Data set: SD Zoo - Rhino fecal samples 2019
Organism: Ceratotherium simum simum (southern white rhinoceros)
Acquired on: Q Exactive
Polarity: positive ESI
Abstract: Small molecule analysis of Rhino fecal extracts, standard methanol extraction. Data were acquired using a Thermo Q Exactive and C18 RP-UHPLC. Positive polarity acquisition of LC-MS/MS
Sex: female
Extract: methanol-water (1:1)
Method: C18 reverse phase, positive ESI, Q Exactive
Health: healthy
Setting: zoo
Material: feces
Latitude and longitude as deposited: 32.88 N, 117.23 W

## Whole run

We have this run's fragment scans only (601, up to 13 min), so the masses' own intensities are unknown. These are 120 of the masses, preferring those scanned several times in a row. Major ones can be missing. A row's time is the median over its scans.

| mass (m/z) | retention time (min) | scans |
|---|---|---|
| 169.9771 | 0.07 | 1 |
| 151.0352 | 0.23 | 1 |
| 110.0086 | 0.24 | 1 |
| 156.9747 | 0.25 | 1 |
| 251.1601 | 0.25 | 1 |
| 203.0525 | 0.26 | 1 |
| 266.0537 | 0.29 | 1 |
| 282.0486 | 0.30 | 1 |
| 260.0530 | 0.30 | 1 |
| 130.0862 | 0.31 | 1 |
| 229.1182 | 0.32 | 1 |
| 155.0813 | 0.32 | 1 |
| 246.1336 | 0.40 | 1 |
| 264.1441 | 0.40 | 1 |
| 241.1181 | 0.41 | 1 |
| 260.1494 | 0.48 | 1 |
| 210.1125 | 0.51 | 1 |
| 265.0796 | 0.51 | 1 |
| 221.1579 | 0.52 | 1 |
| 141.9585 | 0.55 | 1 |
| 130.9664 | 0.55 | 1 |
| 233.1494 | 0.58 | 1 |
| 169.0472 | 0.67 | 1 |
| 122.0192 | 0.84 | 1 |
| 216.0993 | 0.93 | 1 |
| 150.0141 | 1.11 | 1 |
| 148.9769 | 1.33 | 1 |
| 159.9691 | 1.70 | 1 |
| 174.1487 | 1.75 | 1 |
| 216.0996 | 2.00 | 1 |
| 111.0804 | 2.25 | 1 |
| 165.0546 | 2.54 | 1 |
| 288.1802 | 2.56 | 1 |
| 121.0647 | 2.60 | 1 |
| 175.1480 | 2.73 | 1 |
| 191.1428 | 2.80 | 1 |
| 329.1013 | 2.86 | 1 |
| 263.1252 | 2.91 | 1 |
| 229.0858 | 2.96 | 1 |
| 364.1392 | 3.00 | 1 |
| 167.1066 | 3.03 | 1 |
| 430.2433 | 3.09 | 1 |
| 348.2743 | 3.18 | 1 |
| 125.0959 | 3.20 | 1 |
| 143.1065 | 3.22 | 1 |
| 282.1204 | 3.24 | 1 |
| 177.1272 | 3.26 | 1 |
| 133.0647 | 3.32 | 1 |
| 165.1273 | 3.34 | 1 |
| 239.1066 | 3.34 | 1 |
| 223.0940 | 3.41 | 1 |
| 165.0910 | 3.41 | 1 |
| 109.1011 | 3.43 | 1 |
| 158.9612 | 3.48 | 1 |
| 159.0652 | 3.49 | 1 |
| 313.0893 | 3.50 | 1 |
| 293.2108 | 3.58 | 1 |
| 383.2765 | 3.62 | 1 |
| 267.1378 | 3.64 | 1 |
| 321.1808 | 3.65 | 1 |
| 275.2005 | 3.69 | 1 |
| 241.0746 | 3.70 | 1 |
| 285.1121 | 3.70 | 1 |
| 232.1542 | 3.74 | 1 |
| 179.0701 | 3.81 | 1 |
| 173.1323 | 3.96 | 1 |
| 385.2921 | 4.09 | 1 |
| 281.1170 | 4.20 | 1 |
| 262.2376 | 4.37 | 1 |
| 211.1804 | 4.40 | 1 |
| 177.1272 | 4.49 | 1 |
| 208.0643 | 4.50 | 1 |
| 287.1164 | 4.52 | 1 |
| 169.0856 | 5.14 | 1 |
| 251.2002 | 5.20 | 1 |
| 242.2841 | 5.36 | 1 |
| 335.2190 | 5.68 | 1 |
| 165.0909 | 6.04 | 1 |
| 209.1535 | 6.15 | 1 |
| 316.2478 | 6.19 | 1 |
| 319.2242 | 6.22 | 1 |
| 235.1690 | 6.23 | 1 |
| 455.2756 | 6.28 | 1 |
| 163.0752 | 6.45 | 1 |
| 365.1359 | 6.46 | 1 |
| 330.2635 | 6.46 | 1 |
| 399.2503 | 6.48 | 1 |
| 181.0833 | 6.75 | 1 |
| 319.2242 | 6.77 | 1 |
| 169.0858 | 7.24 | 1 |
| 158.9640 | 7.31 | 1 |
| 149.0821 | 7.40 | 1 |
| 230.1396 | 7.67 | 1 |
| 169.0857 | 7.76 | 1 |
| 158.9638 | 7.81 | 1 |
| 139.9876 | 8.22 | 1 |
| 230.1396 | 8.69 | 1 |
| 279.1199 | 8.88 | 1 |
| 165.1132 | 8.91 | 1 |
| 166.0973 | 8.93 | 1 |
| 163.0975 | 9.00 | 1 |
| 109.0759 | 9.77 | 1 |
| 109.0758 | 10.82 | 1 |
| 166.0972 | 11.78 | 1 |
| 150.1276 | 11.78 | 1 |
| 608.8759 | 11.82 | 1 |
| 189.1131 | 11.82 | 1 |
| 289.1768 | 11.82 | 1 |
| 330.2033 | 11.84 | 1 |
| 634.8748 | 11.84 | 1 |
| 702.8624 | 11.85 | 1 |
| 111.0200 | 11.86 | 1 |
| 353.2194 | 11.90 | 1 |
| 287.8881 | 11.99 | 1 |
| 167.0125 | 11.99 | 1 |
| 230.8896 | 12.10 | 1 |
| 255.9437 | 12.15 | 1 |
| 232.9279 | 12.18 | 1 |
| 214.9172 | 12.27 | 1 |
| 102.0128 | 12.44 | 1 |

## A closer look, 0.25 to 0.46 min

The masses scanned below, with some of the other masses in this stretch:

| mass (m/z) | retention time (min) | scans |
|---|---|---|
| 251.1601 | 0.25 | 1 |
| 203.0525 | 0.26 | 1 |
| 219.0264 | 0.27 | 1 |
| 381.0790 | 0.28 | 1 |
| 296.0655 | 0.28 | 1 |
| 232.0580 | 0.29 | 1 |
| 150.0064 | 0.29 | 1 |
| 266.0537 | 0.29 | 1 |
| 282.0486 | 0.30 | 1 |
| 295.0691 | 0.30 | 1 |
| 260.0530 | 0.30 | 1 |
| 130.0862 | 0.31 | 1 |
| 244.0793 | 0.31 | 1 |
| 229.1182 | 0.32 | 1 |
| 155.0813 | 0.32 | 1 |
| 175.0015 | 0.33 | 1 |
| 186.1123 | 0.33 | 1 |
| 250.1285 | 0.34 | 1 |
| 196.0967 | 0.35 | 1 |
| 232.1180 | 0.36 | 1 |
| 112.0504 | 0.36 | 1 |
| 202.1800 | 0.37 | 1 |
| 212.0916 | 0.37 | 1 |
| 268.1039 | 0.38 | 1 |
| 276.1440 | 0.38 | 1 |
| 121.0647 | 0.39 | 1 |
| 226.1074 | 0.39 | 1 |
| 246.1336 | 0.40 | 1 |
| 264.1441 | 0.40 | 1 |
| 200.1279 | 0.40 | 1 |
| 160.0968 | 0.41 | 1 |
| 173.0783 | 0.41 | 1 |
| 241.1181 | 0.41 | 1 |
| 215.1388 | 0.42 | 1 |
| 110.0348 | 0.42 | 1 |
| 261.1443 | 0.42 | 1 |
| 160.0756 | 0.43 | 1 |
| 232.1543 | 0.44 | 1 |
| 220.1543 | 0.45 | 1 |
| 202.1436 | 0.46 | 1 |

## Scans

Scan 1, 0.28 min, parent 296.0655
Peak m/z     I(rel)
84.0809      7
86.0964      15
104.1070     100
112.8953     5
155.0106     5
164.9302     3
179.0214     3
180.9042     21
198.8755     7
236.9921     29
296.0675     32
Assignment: [M+K]+ of C8H20NO6P, probably Glycero-3-phosphocholine, C[N+](C)(C)CCOP(=O)([O-])OCC(O)CO. Confidence 0.90.
Possible structures for C8H20NO6P [M+K]+ (probability): Glycero-3-phosphocholine, C[N+](C)(C)CCOP(=O)([O-])OCC(O)CO (90%) | none of these (10%)
Annotated peaks: 84.0809 C5H10N+ | 86.0964 C5H12N+ | 104.1070 C5H14NO+ choline | 236.9921 C5H11KO6P+ (loss of C3H9N) | 296.0675 C8H20KNO6P+ (precursor)

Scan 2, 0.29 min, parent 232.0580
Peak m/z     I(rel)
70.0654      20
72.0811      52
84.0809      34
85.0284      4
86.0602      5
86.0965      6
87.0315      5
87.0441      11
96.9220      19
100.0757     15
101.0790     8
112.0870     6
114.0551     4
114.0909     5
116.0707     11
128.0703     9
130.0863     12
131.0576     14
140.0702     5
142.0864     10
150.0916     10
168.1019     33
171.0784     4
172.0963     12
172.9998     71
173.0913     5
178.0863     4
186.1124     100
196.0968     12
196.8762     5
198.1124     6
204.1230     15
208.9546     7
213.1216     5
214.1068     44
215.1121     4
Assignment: Ion formula probably C7H15KNO5+. This ion alone may not settle the call.

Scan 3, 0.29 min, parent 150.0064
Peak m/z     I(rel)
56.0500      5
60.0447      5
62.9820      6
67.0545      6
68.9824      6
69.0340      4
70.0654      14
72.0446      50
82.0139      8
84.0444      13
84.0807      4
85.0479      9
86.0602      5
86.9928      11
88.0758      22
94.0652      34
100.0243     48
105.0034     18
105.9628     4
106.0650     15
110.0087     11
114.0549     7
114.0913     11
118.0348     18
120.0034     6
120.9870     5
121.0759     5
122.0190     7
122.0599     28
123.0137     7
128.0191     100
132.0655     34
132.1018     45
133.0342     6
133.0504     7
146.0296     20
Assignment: Ion formula probably C4H5KN3O+. This ion alone may not settle the call.

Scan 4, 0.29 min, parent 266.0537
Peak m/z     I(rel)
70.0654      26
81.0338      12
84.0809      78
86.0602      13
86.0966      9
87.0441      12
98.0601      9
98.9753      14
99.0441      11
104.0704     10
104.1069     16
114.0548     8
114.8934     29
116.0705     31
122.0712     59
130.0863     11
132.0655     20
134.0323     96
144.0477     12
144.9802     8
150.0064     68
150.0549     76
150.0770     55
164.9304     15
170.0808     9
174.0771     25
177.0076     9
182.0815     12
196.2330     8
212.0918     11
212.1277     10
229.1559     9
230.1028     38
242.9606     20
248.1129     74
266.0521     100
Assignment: [M+K]+ of C9H13N3O4; best candidate, uncertain: Deoxycytidine, N=c1ccn(C2CC(O)C(CO)O2)c(O)n1. This scan alone may not settle the call. Confidence 0.55.
Possible structures for C9H13N3O4 [M+K]+ (probability): Deoxycytidine, N=c1ccn(C2CC(O)C(CO)O2)c(O)n1 (55%) | none of these (45%)
Annotated peaks: 70.0654 C4H8N+ (loss of C5H5KN2O4) | 81.0338 C5H5O+ (loss of C4H8KN3O3) | 84.0809 C5H10N+ (loss of C4H3KN2O4) | 86.0602 C4H8NO+ (loss of C5H5KN2O3) | 86.0966 C5H12N+ (loss of C4HKN2O4) | 87.0441 C4H7O2+ (loss of C5H6KN3O2) | 98.0601 C5H8NO+ (loss of C4H5KN2O3) | 99.0441 C5H7O2+ (loss of C4H6KN3O2) | 104.0704 C4H10NO2+ (loss of C5H3KN2O2) | 114.0548 C5H8NO2+ (loss of C4H5KN2O2) | 116.0705 C5H10NO2+ (loss of C4H3KN2O2) | 122.0712 C6H8N3+ (loss of C3H5KO4) | 130.0863 C6H12NO2+ (loss of C3HKN2O2) | 132.0655 C5H10NO3+ (loss of C4H3KN2O) | 150.0064 C4H5KN3O+ (loss of C5H8O3) | 150.0549 C8H8NO2+ (loss of CH5KN2O2) | 150.0770 C5H12NO4+ (loss of C4HKN2) | 170.0808 C8H12NO3+ (loss of CHKN2O) | 182.0815 C9H12NO3+ (loss of HKN2O) | 266.0521 C9H13KN3O4+ (precursor)

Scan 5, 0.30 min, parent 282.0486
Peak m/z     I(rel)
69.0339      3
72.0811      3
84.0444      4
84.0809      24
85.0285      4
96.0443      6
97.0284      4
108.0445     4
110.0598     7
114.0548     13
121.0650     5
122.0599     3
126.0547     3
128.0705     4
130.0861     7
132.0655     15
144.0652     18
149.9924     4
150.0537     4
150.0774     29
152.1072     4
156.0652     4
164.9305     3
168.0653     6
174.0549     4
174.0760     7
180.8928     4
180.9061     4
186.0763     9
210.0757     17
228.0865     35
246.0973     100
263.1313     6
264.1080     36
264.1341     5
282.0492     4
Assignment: By mass alone: 174.0760 C7H12NO4+, 150.0774 C6H8N5+, 144.0652 C6H10NO3+, 132.0655 C5H10NO3+, 130.0861 C6H12NO2+, 114.0548 C5H8NO2+, 96.0443 C5H6NO+.

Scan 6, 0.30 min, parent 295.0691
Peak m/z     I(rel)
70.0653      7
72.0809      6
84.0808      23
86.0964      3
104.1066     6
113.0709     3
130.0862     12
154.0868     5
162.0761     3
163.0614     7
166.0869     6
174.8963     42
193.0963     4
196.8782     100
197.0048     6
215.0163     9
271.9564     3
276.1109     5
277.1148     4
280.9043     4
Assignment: By mass alone: 130.0862 C6H12NO2+, 104.1066 C5H14NO+, 84.0808 C5H10N+, 72.0809 C4H10N+, 70.0653 C4H8N+. Possible markers: 84.0808 (lysine or pipecolate immonium).

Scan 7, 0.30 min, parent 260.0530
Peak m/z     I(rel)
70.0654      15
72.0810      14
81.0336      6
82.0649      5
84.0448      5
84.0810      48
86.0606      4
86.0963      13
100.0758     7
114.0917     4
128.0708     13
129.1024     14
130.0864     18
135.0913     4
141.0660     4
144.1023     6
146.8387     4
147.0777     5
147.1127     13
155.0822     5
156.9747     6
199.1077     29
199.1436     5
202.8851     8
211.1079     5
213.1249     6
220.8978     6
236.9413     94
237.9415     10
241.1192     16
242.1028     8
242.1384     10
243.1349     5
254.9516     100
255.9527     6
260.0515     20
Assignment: By mass alone: 100.0758 C5H10NO+, 84.0448 C4H6NO+, 81.0336 C5H5O+, 72.0810 C4H10N+, 70.0654 C4H8N+.

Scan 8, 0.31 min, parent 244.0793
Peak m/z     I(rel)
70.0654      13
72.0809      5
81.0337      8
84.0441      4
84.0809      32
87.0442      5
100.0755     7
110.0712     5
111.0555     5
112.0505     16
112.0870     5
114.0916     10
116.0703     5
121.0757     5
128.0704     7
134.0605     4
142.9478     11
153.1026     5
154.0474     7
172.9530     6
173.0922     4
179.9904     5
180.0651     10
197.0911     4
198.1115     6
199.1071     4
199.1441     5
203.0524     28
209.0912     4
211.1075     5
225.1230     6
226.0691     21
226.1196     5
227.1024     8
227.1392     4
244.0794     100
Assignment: Ion C8H15NNaO6+, likely [M+Na]+ of C8H15NO6; structure open. This scan alone may not settle the call. Confidence 0.76.
Annotated peaks: 70.0654 C4H8N+ (loss of C4H7NaO6) | 72.0809 C4H10N+ (loss of C4H5NaO6) | 81.0337 C5H5O+ | 84.0441 C4H6NO+ (loss of C4H9NaO5) | 84.0809 C5H10N+ (loss of C3H5NaO6) | 87.0442 C4H7O2+ (loss of C4H8NNaO4) | 100.0755 C5H10NO+ (loss of C3H5NaO5) | 114.0916 C6H12NO+ (loss of C2H3NaO5) | 116.0703 C5H10NO2+ (loss of C3H5NaO4) | 128.0704 C6H10NO2+ (loss of C2H5NaO4) | 134.0605 C8H8NO+ | 154.0474 C5H9NNaO3+ (loss of C3H6O3) | 203.0524 C6H12NaO6+ (loss of C2H3N) | 226.0691 C8H13NNaO5+ (loss of H2O) | 244.0794 C8H15NNaO6+ (precursor)

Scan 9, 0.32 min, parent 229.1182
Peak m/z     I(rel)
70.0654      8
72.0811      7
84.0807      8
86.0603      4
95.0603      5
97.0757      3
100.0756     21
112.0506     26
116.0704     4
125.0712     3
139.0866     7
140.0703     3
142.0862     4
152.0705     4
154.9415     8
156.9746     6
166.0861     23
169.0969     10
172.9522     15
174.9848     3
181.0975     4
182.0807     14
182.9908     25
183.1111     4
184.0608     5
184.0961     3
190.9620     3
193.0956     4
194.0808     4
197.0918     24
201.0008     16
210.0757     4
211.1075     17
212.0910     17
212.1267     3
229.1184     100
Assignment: Ion formula probably C10H17N2O4+. Confidence 0.85.
Annotated peaks: 70.0654 C4H8N+ (loss of C6H9NO4) | 72.0811 C4H10N+ (loss of C6H7NO4) | 84.0807 C5H10N+ (loss of C5H7NO4) | 86.0603 C4H8NO+ (loss of C6H9NO3) | 95.0603 C5H7N2+ (loss of C5H10O4) | 97.0757 C5H9N2+ (loss of C5H8O4) | 100.0756 C5H10NO+ (loss of C5H7NO3) | 116.0704 C5H10NO2+ (loss of C5H7NO2) | 125.0712 C6H9N2O+ (loss of C4H8O3) | 139.0866 C7H11N2O+ (loss of C3H6O3) | 140.0703 C7H10NO2+ (loss of C3H7NO2) | 142.0862 C7H12NO2+ (loss of C3H5NO2) | 152.0705 C8H10NO2+ (loss of C2H7NO2) | 166.0861 C9H12NO2+ (loss of CH5NO2) | 169.0969 C8H13N2O2+ (loss of C2H4O2) | 181.0975 C9H13N2O2+ (loss of CH4O2) | 182.0807 C9H12NO3+ (loss of CH5NO) | 184.0608 C8H10NO4+ (loss of C2H7N) | 184.0961 C9H14NO3+ (loss of CH3NO) | 194.0808 C10H12NO3+ (loss of H2O + NH3) | 197.0918 C9H13N2O3+ (loss of CH4O) | 211.1075 C10H15N2O3+ (loss of H2O) | 212.0910 C10H14NO4+ (loss of NH3) | 229.1184 C10H17N2O4+ (precursor)

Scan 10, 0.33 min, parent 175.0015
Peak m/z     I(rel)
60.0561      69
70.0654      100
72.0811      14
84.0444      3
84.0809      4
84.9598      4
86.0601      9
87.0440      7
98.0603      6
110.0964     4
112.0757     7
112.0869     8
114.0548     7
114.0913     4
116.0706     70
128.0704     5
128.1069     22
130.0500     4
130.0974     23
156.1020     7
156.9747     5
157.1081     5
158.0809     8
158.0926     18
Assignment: Not annotated.

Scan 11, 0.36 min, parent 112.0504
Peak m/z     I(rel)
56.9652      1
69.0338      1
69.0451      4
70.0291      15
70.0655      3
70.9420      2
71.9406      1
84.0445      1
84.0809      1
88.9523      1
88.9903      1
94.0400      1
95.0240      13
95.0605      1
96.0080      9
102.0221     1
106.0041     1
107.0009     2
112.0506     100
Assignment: [M+H]+ of C4H5N3O, probably Cytosine, N=c1ccnc(O)[nH]1. Confidence 0.72. Class: Diazines.
Possible structures for C4H5N3O [M+H]+ (probability): Cytosine, N=c1ccnc(O)[nH]1 (72%) | Isocytosine, Nc1nc(=O)cc[nH]1 (4%) | none of these (24%)
Annotated peaks: 69.0451 C3H5N2+ (loss of HNCO) | 70.0291 C3H4NO+ (loss of CH2N2) | 94.0400 C4H4N3+ (loss of H2O) | 95.0240 C4H3N2O+ (loss of NH3) | 112.0506 C4H6N3O+ (precursor)

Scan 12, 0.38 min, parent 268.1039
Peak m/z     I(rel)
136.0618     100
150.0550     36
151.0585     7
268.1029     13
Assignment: [M+H]+ of C10H13N5O4, probably Adenosine, Nc1ncnc2c1ncn2C1OC(CO)C(O)C1O. Confidence 0.76.
Possible structures for C10H13N5O4 [M+H]+ (probability): Adenosine, Nc1ncnc2c1ncn2C1OC(CO)C(O)C1O (76%) | none of these (24%)
Annotated peaks: 136.0618 C5H6N5+ protonated adenine | 150.0550 C8H8NO2+ (loss of C2H6N4O2) | 268.1029 C10H14N5O4+ (precursor)

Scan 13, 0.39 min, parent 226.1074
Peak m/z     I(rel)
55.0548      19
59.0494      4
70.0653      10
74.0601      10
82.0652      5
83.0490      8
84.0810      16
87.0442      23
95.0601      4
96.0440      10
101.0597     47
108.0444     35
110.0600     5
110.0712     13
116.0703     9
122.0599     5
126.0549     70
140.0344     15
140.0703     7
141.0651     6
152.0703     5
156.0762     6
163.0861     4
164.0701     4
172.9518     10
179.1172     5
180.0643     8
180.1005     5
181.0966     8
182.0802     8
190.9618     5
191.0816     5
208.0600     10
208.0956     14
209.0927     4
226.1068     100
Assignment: Ion C11H16NO4+, likely [M+H]+ of C11H15NO4; structure open. Confidence 0.82.
Annotated peaks: 55.0548 C4H7+ (loss of C7H9NO4) | 59.0494 C3H7O+ (loss of C8H9NO3) | 70.0653 C4H8N+ (loss of C7H8O4) | 74.0601 C3H8NO+ (loss of C8H8O3) | 82.0652 C5H8N+ (loss of C6H8O4) | 83.0490 C5H7O+ (loss of C6H9NO3) | 84.0810 C5H10N+ (loss of C6H6O4) | 87.0442 C4H7O2+ (loss of C7H9NO2) | 96.0440 C5H6NO+ (loss of C6H10O3) | 101.0597 C5H9O2+ (loss of C6H7NO2) | 108.0444 C6H6NO+ (loss of C5H10O3) | 110.0600 C6H8NO+ (loss of C5H8O3) | 116.0703 C5H10NO2+ (loss of C6H6O2) | 122.0599 C7H8NO+ (loss of C4H8O3) | 126.0549 C6H8NO2+ (loss of C5H8O2) | 140.0344 C6H6NO3+ (loss of C5H10O) | 140.0703 C7H10NO2+ (loss of C4H6O2) | 152.0703 C8H10NO2+ (loss of C3H6O2) | 164.0701 C9H10NO2+ (loss of C2H6O2) | 182.0802 C9H12NO3+ (loss of C2H4O) | 226.1068 C11H16NO4+ (precursor)

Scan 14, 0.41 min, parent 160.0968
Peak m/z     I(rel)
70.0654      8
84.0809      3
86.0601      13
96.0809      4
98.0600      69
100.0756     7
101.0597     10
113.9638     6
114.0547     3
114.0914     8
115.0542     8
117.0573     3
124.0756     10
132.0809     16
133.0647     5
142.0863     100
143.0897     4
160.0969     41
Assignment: Composition C7H14NO3+; not identified further. Confidence 1.00. Class: Pyrrolidines.
Annotated peaks: 70.0654 C4H8N+ (loss of C3H6O3) | 86.0601 C4H8NO+ (loss of C3H6O2) | 98.0600 C5H8NO+ (loss of C2H6O2) | 100.0756 C5H10NO+ (loss of C2H4O2) | 101.0597 C5H9O2+ (loss of C2H5NO) | 114.0914 C6H12NO+ (loss of CH2O2) | 124.0756 C7H10NO+ (loss of 2 H2O) | 142.0863 C7H12NO2+ (loss of H2O) | 160.0969 C7H14NO3+ (precursor)

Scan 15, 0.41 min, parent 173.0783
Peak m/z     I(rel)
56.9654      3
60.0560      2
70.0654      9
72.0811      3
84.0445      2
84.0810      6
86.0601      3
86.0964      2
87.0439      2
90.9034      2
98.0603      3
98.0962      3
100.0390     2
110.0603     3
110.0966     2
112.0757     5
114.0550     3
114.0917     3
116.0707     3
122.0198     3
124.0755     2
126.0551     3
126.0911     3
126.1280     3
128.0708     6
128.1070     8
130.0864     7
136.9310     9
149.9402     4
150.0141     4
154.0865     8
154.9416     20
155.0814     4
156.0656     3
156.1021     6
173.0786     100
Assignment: Reads as inorganic or metal-containing ion. This scan alone may not settle the call. Confidence 0.78.

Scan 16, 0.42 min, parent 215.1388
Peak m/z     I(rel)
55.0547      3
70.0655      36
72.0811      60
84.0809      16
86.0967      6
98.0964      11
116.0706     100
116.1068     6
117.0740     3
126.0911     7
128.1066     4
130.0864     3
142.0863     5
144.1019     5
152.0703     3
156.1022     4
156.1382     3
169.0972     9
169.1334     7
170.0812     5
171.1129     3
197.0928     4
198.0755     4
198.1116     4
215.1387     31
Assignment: Formula C10H18N2O3, ion [M+H]+. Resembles Valylproline (CC(C)C(N)C(=O)N1CCCC1C(=O)O) but not peak for peak; possibly an isomer.
Annotated peaks: 55.0547 C4H7+ (loss of C6H12N2O3) | 70.0655 C4H8N+ (loss of C6H11NO3) | 72.0811 C4H10N+ (loss of C6H9NO3) | 84.0809 C5H10N+ (loss of C5H9NO3) | 86.0967 C5H12N+ (loss of C5H7NO3) | 116.0706 C5H10NO2+ (loss of C5H9NO) | 130.0864 C6H12NO2+ (loss of C4H7NO) | 152.0703 C8H10NO2+ | 170.0812 C8H12NO3+ (loss of C2H7N) | 215.1387 C10H19N2O3+ (precursor)

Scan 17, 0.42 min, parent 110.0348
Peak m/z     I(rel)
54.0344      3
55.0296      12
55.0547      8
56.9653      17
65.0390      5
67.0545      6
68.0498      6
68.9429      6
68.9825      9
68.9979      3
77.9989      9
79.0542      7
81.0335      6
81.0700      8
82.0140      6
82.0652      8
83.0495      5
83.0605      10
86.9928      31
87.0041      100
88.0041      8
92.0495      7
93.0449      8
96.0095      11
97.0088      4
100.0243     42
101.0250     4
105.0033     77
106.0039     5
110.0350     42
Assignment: Composition C4H4N3O+; not identified further. Possibly formed in the source. Some main peaks are unassigned, so the spectrum may be mixed.

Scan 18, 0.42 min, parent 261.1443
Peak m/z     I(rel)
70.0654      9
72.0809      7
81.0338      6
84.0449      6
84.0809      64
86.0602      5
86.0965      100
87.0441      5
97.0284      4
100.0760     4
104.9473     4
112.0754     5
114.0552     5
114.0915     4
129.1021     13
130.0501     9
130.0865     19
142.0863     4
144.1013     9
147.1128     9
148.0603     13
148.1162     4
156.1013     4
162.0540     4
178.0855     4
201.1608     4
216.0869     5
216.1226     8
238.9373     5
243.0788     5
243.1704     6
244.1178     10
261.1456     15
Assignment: [M+H]+ of C11H20N2O5; probably Leu-Glu, CC(C)CC(N)C(=O)NC(CCC(=O)O)C(=O)O or a near isomer. Confidence 0.75. Class: Carboxylic acids and derivatives.
Possible structures for C11H20N2O5 [M+H]+ (probability): Leu-Glu, CC(C)CC(N)C(=O)NC(CCC(=O)O)C(=O)O (18%) | Isoleucylglutamate, CCC(C)C(N)C(=O)NC(CCC(=O)O)C(=O)O (4%) | none of these (78%)
Annotated peaks: 70.0654 C4H8N+ (loss of C7H13NO5) | 72.0809 C4H10N+ (loss of C7H11NO5) | 81.0338 C5H5O+ (loss of C6H16N2O4) | 84.0449 C4H6NO+ (loss of C7H15NO4) | 84.0809 C5H10N+ (loss of C6H11NO5) | 86.0602 C4H8NO+ (loss of C7H13NO4) | 86.0965 C5H12N+ (loss of C6H9NO5) | 87.0441 C4H7O2+ (loss of C7H14N2O3) | 112.0754 C6H10NO+ (loss of C5H11NO4) | 114.0552 C5H8NO2+ (loss of C6H13NO3) | 129.1021 C6H13N2O+ (loss of C5H8O4) | 130.0501 C5H8NO3+ (loss of C6H13NO2) | 130.0865 C6H12NO2+ (loss of C5H9NO3) | 142.0863 C7H12NO2+ (loss of C4H9NO3) | 144.1013 C7H14NO2+ (loss of C4H7NO3) | 147.1128 C6H15N2O2+ (loss of C5H6O3) | 148.0603 C5H10NO4+ (loss of C6H11NO) | 162.0540 C9H8NO2+ | 216.0869 C9H14NO5+ (loss of C2H7N) | 216.1226 C10H18NO4+ (loss of CH3NO) | 244.1178 C11H18NO5+ (loss of NH3) | 261.1456 C11H21N2O5+ (precursor)

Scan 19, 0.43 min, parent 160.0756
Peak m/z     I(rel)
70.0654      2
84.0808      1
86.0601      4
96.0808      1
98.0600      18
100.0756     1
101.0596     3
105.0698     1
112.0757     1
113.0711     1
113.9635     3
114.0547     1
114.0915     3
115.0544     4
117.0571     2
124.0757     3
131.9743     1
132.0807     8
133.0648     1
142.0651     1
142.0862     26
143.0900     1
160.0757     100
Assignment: Composition C10H10NO+; not identified further.

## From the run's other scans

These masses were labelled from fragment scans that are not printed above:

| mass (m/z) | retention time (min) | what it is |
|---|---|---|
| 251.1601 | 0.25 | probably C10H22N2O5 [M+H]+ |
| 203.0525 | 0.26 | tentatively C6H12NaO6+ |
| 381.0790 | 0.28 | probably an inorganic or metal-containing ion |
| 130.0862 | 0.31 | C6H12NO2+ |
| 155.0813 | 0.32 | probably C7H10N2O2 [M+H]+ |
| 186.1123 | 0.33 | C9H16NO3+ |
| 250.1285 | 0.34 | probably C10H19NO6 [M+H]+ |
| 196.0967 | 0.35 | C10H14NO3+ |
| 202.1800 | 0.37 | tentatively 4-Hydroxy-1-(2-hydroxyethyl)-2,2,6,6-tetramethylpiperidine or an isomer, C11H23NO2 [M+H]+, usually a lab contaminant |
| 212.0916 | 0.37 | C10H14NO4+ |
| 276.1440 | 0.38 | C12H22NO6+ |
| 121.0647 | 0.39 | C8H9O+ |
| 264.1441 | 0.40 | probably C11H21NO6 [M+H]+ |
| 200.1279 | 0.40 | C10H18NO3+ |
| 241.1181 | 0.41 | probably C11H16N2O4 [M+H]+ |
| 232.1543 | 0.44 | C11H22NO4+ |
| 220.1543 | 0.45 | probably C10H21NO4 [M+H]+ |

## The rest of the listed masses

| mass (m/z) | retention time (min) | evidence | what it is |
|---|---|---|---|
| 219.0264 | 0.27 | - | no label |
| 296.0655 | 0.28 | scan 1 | likely Glycero-3-phosphocholine, C8H20NO6P [M+K]+ |
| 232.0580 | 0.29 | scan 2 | tentatively C7H15KNO5+ |
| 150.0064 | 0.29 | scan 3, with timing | probably [M+K]+ of the molecule that gives 112.0504 (likely Cytosine) |
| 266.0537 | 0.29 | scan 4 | tentatively Deoxycytidine, C9H13N3O4 [M+K]+ |
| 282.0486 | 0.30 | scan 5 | no label |
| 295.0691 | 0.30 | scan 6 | no label |
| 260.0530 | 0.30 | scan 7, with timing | probably [M+K]+ of the molecule that gives 244.0793 (C8H15NO6) |
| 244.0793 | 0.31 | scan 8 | probably C8H15NO6 [M+Na]+ |
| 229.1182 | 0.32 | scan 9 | tentatively C10H17N2O4+ |
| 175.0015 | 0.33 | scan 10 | no label |
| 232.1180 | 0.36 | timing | probably [M+H-H2O]+ of the molecule that gives 250.1285 (C10H19NO6) |
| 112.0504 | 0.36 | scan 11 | likely Cytosine, C4H5N3O [M+H]+ |
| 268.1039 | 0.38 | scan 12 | likely Adenosine, C10H13N5O4 [M+H]+ |
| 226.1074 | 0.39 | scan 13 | probably C11H15NO4 [M+H]+ |
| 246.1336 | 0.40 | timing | probably [M+H-H2O]+ of the molecule that gives 264.1441 (C11H21NO6) |
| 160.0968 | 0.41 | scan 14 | C7H14NO3+ |
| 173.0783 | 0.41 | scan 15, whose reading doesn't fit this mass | no label |
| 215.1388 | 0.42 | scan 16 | tentatively Valylproline or an isomer, C10H18N2O3 [M+H]+ |
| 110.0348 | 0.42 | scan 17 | probably C4H4N3O+ (the spectrum may be mixed) |
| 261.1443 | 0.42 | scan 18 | likely Leu-Glu or an isomer, C11H20N2O5 [M+H]+ |
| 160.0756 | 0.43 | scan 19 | probably C10H10NO+ |
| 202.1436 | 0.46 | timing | probably [M+H-H2O]+ of the molecule that gives 220.1543 (C10H21NO4) |

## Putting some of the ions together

- At 0.31 min, 2 masses probably come from one molecule, C8H15NO6: 244.0793 [M+Na]+ and 260.0530 [M+K]+.
- At 0.34 min, 2 masses probably come from one molecule, C10H19NO6: 250.1285 [M+H]+ and 232.1180 [M+H-H2O]+.
- At 0.36 min, 2 masses probably come from one molecule, likely Cytosine (C4H5N3O): 112.0504 [M+H]+ and 150.0064 [M+K]+.
- At 0.40 min, 2 masses probably come from one molecule, C11H21NO6: 264.1441 [M+H]+ and 246.1336 [M+H-H2O]+.
- At 0.45 min, 2 masses probably come from one molecule, C10H21NO4: 220.1543 [M+H]+ and 202.1436 [M+H-H2O]+.